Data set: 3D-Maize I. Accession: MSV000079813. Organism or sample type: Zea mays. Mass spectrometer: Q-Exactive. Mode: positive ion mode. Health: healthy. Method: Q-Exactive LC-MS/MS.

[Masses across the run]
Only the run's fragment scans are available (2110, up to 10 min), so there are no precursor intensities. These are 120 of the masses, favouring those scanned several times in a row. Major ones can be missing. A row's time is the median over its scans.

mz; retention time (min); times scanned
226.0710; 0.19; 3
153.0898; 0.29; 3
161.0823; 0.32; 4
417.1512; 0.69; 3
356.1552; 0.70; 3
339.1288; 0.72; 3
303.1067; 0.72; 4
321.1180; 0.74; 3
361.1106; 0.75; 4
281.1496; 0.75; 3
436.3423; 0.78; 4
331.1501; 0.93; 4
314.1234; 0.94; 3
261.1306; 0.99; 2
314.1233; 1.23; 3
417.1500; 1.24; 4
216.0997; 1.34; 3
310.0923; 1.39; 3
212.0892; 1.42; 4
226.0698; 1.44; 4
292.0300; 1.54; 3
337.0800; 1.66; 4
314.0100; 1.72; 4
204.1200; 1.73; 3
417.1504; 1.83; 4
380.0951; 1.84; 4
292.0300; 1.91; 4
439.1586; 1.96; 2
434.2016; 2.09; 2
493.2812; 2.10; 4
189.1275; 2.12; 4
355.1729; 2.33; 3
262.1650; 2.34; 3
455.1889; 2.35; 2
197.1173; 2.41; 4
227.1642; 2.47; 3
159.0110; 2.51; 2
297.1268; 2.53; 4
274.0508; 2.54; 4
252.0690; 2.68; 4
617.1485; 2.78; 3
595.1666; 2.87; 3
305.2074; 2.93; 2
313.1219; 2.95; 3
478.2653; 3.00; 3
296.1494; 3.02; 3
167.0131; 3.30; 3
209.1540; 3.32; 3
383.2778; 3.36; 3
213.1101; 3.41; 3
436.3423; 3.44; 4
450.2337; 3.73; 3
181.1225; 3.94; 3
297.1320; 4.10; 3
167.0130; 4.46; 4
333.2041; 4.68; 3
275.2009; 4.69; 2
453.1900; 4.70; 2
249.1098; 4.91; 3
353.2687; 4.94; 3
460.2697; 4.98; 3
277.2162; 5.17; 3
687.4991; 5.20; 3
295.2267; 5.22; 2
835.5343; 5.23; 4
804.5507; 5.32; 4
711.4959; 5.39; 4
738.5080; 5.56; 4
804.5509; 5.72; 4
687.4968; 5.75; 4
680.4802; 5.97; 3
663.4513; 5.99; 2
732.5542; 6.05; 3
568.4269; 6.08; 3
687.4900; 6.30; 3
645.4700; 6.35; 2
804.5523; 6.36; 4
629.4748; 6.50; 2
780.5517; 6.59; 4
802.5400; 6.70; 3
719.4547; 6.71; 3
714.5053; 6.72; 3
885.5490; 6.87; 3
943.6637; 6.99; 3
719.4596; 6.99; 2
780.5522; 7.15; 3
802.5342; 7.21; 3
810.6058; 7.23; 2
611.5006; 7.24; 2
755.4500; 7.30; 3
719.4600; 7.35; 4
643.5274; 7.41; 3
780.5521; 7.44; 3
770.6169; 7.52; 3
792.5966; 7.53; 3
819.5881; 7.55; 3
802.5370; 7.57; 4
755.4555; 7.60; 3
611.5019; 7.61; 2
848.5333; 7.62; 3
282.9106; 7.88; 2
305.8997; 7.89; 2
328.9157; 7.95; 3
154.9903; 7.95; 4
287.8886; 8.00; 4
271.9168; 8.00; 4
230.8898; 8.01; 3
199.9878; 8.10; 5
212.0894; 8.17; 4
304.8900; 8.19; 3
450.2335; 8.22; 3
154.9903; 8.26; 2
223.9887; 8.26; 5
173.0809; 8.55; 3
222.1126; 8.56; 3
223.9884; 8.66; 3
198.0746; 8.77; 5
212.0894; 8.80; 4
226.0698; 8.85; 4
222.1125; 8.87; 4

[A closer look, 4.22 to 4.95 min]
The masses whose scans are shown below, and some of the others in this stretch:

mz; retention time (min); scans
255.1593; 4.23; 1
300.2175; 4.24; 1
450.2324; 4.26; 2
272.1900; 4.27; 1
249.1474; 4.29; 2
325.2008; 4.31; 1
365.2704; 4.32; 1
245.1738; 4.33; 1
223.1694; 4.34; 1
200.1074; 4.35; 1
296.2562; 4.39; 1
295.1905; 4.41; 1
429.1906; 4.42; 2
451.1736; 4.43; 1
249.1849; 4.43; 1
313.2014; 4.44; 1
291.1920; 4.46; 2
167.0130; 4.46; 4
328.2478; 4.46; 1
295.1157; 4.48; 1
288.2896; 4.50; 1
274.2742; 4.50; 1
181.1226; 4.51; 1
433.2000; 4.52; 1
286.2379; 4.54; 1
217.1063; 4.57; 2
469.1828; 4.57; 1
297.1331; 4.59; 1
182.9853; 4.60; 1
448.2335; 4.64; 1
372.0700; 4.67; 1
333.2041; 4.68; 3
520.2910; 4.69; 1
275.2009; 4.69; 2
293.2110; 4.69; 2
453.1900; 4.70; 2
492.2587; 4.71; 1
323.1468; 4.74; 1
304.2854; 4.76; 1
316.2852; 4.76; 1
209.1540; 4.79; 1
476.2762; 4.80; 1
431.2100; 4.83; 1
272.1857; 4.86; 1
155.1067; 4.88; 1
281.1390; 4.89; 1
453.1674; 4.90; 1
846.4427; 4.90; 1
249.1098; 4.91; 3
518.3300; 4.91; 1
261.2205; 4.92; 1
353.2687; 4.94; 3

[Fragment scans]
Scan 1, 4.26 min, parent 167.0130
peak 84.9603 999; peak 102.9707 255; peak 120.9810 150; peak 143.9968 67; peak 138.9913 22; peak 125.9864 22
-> Likely inorganic or metal-containing ion.

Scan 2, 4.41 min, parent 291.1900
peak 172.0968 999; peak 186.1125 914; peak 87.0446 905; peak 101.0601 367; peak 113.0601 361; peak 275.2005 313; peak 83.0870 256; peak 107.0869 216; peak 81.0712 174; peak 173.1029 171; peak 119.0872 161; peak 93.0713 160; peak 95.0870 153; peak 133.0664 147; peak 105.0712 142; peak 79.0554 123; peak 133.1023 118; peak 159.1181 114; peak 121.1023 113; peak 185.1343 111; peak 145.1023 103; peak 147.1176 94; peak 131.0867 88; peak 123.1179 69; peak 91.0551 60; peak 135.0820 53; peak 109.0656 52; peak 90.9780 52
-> Fragments with one fitting formula: 147.1176 C11H15+, 145.1023 C11H13+, 133.1023 C10H13+, 123.1179 C9H15+, 121.1023 C9H13+, 113.0601 C6H9O2+, 101.0601 C5H9O2+, 91.0551 C7H7+, 87.0446 C4H7O2+. Formula: undetermined. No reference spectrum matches.

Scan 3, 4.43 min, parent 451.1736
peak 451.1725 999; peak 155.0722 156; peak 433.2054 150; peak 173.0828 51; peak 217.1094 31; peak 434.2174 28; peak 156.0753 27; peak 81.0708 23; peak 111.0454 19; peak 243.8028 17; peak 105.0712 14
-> Best ion formula, uncertain: C24H28NaO7+. Another ion of the same compound would help confirm this.

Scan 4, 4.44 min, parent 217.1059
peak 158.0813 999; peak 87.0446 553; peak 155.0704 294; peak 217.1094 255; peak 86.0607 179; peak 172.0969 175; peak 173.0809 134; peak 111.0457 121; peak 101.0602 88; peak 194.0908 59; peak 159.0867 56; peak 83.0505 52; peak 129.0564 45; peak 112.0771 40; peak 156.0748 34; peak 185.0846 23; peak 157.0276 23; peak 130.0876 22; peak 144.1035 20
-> [M+Na]+ of C9H14N4O; best candidate, uncertain: Azimexon, CC(C)(N1CC1C#N)N1CC1C(N)=O. The call may need more than this one scan.
Assigned peaks: m/z 173.0809 C7H10N4Na+; m/z 158.0813 C8H11N2Na+•; m/z 86.0607 C4H8NO+
Structure candidates for C9H14N4O [M+Na]+, most likely first: Azimexon, CC(C)(N1CC1C#N)N1CC1C(N)=O: 0.54; none of these: 0.46

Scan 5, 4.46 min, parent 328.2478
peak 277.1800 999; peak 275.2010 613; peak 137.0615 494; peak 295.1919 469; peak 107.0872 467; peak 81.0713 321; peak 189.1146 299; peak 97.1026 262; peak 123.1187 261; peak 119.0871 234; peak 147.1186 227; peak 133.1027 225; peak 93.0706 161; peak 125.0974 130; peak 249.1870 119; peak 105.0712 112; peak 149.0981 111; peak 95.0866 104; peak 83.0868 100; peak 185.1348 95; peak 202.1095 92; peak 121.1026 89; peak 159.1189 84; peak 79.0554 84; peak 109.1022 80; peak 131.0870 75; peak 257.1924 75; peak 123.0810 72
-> Best ion formula, uncertain: C18H34NO4+. Much of the strong signal is not assigned to this ion.

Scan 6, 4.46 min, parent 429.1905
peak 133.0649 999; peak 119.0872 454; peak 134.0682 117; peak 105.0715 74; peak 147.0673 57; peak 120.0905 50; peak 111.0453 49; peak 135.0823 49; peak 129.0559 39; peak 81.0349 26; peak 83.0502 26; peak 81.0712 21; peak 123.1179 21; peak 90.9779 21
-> Best ion formula, uncertain: C24H29O7+. This scan alone may not settle the call.
Assigned peaks: m/z 133.0649 C9H9O+; m/z 111.0453 C6H7O2+

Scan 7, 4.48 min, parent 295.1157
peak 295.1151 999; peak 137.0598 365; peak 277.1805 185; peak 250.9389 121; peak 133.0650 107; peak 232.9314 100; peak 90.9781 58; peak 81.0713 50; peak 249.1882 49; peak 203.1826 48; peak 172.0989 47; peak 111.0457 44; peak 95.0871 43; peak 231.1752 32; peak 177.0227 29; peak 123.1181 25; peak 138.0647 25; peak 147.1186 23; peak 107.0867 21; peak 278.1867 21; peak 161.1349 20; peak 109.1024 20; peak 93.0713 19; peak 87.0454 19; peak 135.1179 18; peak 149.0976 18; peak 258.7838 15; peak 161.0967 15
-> Best ion formula, uncertain: C13H20NaO6+. Another ion of the same compound would help confirm this.

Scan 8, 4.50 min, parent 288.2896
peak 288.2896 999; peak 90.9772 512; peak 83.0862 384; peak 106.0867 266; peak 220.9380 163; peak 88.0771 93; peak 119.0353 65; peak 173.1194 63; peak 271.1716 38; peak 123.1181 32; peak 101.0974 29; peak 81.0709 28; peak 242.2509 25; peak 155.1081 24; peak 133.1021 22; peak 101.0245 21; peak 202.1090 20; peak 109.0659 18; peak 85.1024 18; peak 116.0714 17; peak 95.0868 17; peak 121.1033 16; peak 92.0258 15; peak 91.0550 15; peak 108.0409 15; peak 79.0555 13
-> The ion is C17H38NO2+.

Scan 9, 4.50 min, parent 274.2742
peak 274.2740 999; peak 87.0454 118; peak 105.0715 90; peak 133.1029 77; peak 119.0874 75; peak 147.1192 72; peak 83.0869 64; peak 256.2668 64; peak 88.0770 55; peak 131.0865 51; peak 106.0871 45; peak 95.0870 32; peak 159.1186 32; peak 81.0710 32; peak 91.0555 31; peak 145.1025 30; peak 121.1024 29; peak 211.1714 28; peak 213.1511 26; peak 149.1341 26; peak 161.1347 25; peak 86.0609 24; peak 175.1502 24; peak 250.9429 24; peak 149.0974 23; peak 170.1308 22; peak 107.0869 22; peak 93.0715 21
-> Best ion formula, uncertain: C16H36NO2+.

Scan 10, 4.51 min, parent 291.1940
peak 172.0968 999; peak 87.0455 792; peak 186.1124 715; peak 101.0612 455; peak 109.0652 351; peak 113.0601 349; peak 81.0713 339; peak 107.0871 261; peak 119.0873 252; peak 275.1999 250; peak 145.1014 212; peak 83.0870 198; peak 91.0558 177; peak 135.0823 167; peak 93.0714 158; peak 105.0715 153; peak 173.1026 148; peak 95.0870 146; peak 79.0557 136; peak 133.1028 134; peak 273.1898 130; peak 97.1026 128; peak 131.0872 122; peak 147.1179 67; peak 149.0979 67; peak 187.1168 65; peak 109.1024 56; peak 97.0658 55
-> Best ion formula, uncertain: C18H27O3+. Much of the strong signal is not assigned to this ion.

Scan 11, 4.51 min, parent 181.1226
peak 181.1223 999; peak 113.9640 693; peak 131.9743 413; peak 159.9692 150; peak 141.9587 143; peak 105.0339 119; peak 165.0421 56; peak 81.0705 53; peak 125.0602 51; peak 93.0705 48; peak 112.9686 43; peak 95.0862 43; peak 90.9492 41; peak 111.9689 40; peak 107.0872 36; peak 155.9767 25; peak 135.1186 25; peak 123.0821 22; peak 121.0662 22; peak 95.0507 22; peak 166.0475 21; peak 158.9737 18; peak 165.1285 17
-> The ion is C11H17O2+. This scan alone may not settle the call. Much of the strong signal is not assigned to this ion.

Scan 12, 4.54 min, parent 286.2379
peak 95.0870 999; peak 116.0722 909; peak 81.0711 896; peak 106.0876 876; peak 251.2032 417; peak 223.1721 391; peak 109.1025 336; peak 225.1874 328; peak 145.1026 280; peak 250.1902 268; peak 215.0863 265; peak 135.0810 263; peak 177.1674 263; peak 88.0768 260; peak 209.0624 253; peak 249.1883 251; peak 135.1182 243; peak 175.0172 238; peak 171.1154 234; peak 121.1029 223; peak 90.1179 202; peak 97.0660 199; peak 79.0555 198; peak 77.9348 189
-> Ion C16H32NO3+, likely [M+H]+ of C16H31NO3; structure open.

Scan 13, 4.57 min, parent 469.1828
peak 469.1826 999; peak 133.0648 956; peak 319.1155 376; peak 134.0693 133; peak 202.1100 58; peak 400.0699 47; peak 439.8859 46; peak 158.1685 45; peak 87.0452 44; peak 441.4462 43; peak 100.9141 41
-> Best ion formula, uncertain: C24H30NaO8+. This scan alone may not settle the call.
Assigned peaks: m/z 469.1826 C24H30NaO8+ precursor; m/z 319.1155 C15H20NaO6+; m/z 133.0648 C9H9O+; m/z 87.0452 C4H7O2+

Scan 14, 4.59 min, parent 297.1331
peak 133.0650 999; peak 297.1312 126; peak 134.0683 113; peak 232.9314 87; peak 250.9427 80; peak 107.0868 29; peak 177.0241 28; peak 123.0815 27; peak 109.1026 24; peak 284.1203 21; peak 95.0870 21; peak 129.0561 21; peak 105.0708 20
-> Ion C15H21O6+, likely [M+H]+ of C15H20O6; structure open. This scan alone may not settle the call.
Assigned peaks: m/z 297.1312 C15H21O6+ precursor; m/z 133.0650 C9H9O+

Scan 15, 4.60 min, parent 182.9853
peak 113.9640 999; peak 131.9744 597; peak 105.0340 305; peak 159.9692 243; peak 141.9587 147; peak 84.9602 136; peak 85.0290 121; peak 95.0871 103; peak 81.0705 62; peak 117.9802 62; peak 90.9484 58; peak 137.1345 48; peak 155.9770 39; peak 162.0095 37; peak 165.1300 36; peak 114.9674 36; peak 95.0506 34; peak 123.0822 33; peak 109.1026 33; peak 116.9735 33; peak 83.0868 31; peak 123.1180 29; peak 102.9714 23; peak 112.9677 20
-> Likely inorganic or metal-containing ion.

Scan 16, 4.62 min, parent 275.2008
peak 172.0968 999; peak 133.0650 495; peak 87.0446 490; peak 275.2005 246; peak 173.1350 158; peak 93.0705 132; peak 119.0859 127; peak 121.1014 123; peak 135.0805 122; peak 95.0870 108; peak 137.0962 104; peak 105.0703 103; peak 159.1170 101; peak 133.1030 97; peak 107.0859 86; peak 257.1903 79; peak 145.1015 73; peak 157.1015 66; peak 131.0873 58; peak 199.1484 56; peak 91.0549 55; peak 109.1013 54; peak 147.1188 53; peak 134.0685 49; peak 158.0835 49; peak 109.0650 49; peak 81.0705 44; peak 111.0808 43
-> Ion C18H27O2+, likely [M+H]+ of C18H26O2; structure open.
Assigned peaks: m/z 275.2005 C18H27O2+ precursor; m/z 257.1903 C18H25O+; m/z 199.1484 C15H19+; m/z 159.1170 C12H15+; m/z 157.1015 C12H13+; m/z 145.1015 C11H13+; m/z 137.0962 C9H13O+; m/z 135.0805 C9H11O+; m/z 133.0650 C9H9O+; m/z 121.1014 C9H13+; m/z 119.0859 C9H11+; m/z 111.0808 C7H11O+; m/z 109.1013 C8H13+; m/z 109.0650 C7H9O+; m/z 107.0859 C8H11+; m/z 105.0703 C8H9+; m/z 93.0705 C7H9+; m/z 91.0549 C7H7+; m/z 87.0446 C4H7O2+; m/z 81.0705 C6H9+

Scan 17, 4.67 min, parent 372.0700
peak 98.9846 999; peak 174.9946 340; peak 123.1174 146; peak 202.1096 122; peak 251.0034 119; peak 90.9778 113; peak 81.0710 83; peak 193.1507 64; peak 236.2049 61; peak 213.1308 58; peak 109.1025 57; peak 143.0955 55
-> Fragments with one fitting formula: 123.1174 C9H15+. Formula candidates: C11H19NO11P+, score 0.33. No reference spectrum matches.

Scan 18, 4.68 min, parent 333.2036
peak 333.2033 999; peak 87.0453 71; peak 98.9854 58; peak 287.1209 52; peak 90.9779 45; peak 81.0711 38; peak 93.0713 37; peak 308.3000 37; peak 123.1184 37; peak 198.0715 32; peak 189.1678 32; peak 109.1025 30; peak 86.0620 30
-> Best ion formula, uncertain: C18H30NaO4+. This scan alone may not settle the call.

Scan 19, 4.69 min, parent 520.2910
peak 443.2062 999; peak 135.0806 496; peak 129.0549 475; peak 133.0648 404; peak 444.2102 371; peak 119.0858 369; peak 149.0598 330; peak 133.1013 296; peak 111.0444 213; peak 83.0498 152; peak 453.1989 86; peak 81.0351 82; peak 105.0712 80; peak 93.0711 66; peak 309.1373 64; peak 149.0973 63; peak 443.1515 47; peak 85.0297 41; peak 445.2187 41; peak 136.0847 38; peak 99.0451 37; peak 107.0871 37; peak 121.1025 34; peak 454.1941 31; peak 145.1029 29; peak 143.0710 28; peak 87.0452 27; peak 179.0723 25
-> Ion C28H42NO8+, likely [M+NH4]+ of C28H38O8; structure open.
Assigned peaks: m/z 443.2062 C25H31O7+; m/z 149.0973 C10H13O+; m/z 149.0598 C9H9O2+; m/z 135.0806 C9H11O+; m/z 133.1013 C10H13+; m/z 133.0648 C9H9O+; m/z 129.0549 C6H9O3+; m/z 119.0858 C9H11+; m/z 111.0444 C6H7O2+; m/z 105.0712 C8H9+; m/z 93.0711 C7H9+; m/z 83.0498 C5H7O+

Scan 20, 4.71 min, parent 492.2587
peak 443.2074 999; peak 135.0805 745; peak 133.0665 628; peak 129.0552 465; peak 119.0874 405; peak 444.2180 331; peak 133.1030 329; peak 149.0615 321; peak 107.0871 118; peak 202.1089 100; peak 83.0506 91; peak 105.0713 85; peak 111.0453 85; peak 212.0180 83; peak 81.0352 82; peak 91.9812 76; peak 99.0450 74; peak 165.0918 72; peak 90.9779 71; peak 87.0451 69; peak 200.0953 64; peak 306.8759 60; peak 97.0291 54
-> Best ion formula, uncertain: C26H38NO8+. Another ion of the same compound would help confirm this.
Assigned peaks: m/z 443.2074 C25H31O7+; m/z 202.1089 C9H16NO4+; m/z 165.0918 C10H13O2+; m/z 135.0805 C9H11O+; m/z 129.0552 C6H9O3+; m/z 111.0453 C6H7O2+; m/z 99.0450 C5H7O2+; m/z 97.0291 C5H5O2+; m/z 87.0451 C4H7O2+

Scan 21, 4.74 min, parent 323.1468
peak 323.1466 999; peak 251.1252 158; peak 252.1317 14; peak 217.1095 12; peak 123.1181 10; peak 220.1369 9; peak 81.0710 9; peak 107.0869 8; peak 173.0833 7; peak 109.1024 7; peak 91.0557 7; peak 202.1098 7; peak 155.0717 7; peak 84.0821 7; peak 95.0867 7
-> Ion C15H24NaO6+, likely [M+Na]+ of C15H24O6; structure open. This scan alone may not settle the call.
Assigned peaks: m/z 323.1466 C15H24NaO6+ precursor; m/z 251.1252 C12H20NaO4+; m/z 155.0717 C8H11O3+; m/z 123.1181 C9H15+; m/z 109.1024 C8H13+; m/z 95.0867 C7H11+; m/z 81.0710 C6H9+

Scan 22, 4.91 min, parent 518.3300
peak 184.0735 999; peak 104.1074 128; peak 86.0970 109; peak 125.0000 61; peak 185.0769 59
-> Fragments with one fitting formula: 104.1074 C5H14NO+, 86.0970 C5H12N+. Formula: undetermined. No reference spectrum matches.

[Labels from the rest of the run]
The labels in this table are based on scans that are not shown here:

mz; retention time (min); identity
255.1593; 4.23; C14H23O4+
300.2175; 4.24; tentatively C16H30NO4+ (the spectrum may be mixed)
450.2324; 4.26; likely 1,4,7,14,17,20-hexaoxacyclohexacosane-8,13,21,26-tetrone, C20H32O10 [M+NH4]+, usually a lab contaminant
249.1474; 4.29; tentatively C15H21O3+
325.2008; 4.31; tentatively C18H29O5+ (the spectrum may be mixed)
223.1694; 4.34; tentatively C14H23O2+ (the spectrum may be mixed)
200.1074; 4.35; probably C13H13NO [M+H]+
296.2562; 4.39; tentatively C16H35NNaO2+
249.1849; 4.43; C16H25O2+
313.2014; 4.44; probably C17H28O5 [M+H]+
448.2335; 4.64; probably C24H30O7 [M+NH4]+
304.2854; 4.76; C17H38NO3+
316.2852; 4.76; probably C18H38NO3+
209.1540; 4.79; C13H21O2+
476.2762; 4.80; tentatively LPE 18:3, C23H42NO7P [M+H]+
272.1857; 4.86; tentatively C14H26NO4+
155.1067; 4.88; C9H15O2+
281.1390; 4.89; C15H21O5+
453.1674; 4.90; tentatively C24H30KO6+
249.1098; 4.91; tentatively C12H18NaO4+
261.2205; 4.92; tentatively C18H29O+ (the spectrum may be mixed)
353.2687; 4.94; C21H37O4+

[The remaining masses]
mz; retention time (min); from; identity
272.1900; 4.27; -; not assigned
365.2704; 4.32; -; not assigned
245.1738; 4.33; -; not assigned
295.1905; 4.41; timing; probably [M+H-H2O]+ of the molecule that gives 313.2014 (C17H28O5)
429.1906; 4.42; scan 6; tentatively C24H29O7+
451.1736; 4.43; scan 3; tentatively C24H28NaO7+
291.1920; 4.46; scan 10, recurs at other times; tentatively C18H27O3+ (the spectrum may be mixed) (perhaps background, or a peak's tail)
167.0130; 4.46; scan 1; probably an inorganic or metal-containing ion
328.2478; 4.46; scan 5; tentatively C18H34NO4+ (the spectrum may be mixed)
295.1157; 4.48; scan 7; tentatively C13H20NaO6+
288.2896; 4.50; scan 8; probably C17H38NO2+
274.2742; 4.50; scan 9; tentatively C16H36NO2+
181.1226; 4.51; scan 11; probably C11H17O2+ (the spectrum may be mixed)
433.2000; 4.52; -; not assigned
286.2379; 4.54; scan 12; probably C16H31NO3 [M+H]+
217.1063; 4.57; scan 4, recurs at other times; tentatively Azimexon, C9H14N4O [M+Na]+ (perhaps background, or a peak's tail)
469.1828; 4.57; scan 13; tentatively C24H30NaO8+
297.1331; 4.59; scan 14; probably C15H20O6 [M+H]+
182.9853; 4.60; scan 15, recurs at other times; probably an inorganic or metal-containing ion (perhaps background, or a peak's tail)
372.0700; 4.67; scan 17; not assigned
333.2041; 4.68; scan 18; tentatively C18H30NaO4+
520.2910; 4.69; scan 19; probably C28H38O8 [M+NH4]+
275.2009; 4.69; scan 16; probably C18H26O2 [M+H]+
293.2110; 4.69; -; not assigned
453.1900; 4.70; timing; probably [M+Na]+ of the molecule that gives 448.2335 (C24H30O7)
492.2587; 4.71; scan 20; tentatively C26H38NO8+
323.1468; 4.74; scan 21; probably C15H24O6 [M+Na]+
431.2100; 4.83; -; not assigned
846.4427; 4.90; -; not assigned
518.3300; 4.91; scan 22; not assigned

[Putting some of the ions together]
- At 4.44 min, 2 masses probably come from one molecule, C17H28O5: 313.2014 [M+H]+ and 295.1905 [M+H-H2O]+.
- At 4.64 min, 2 masses probably come from one molecule, C24H30O7: 448.2335 [M+NH4]+ and 453.1900 [M+Na]+.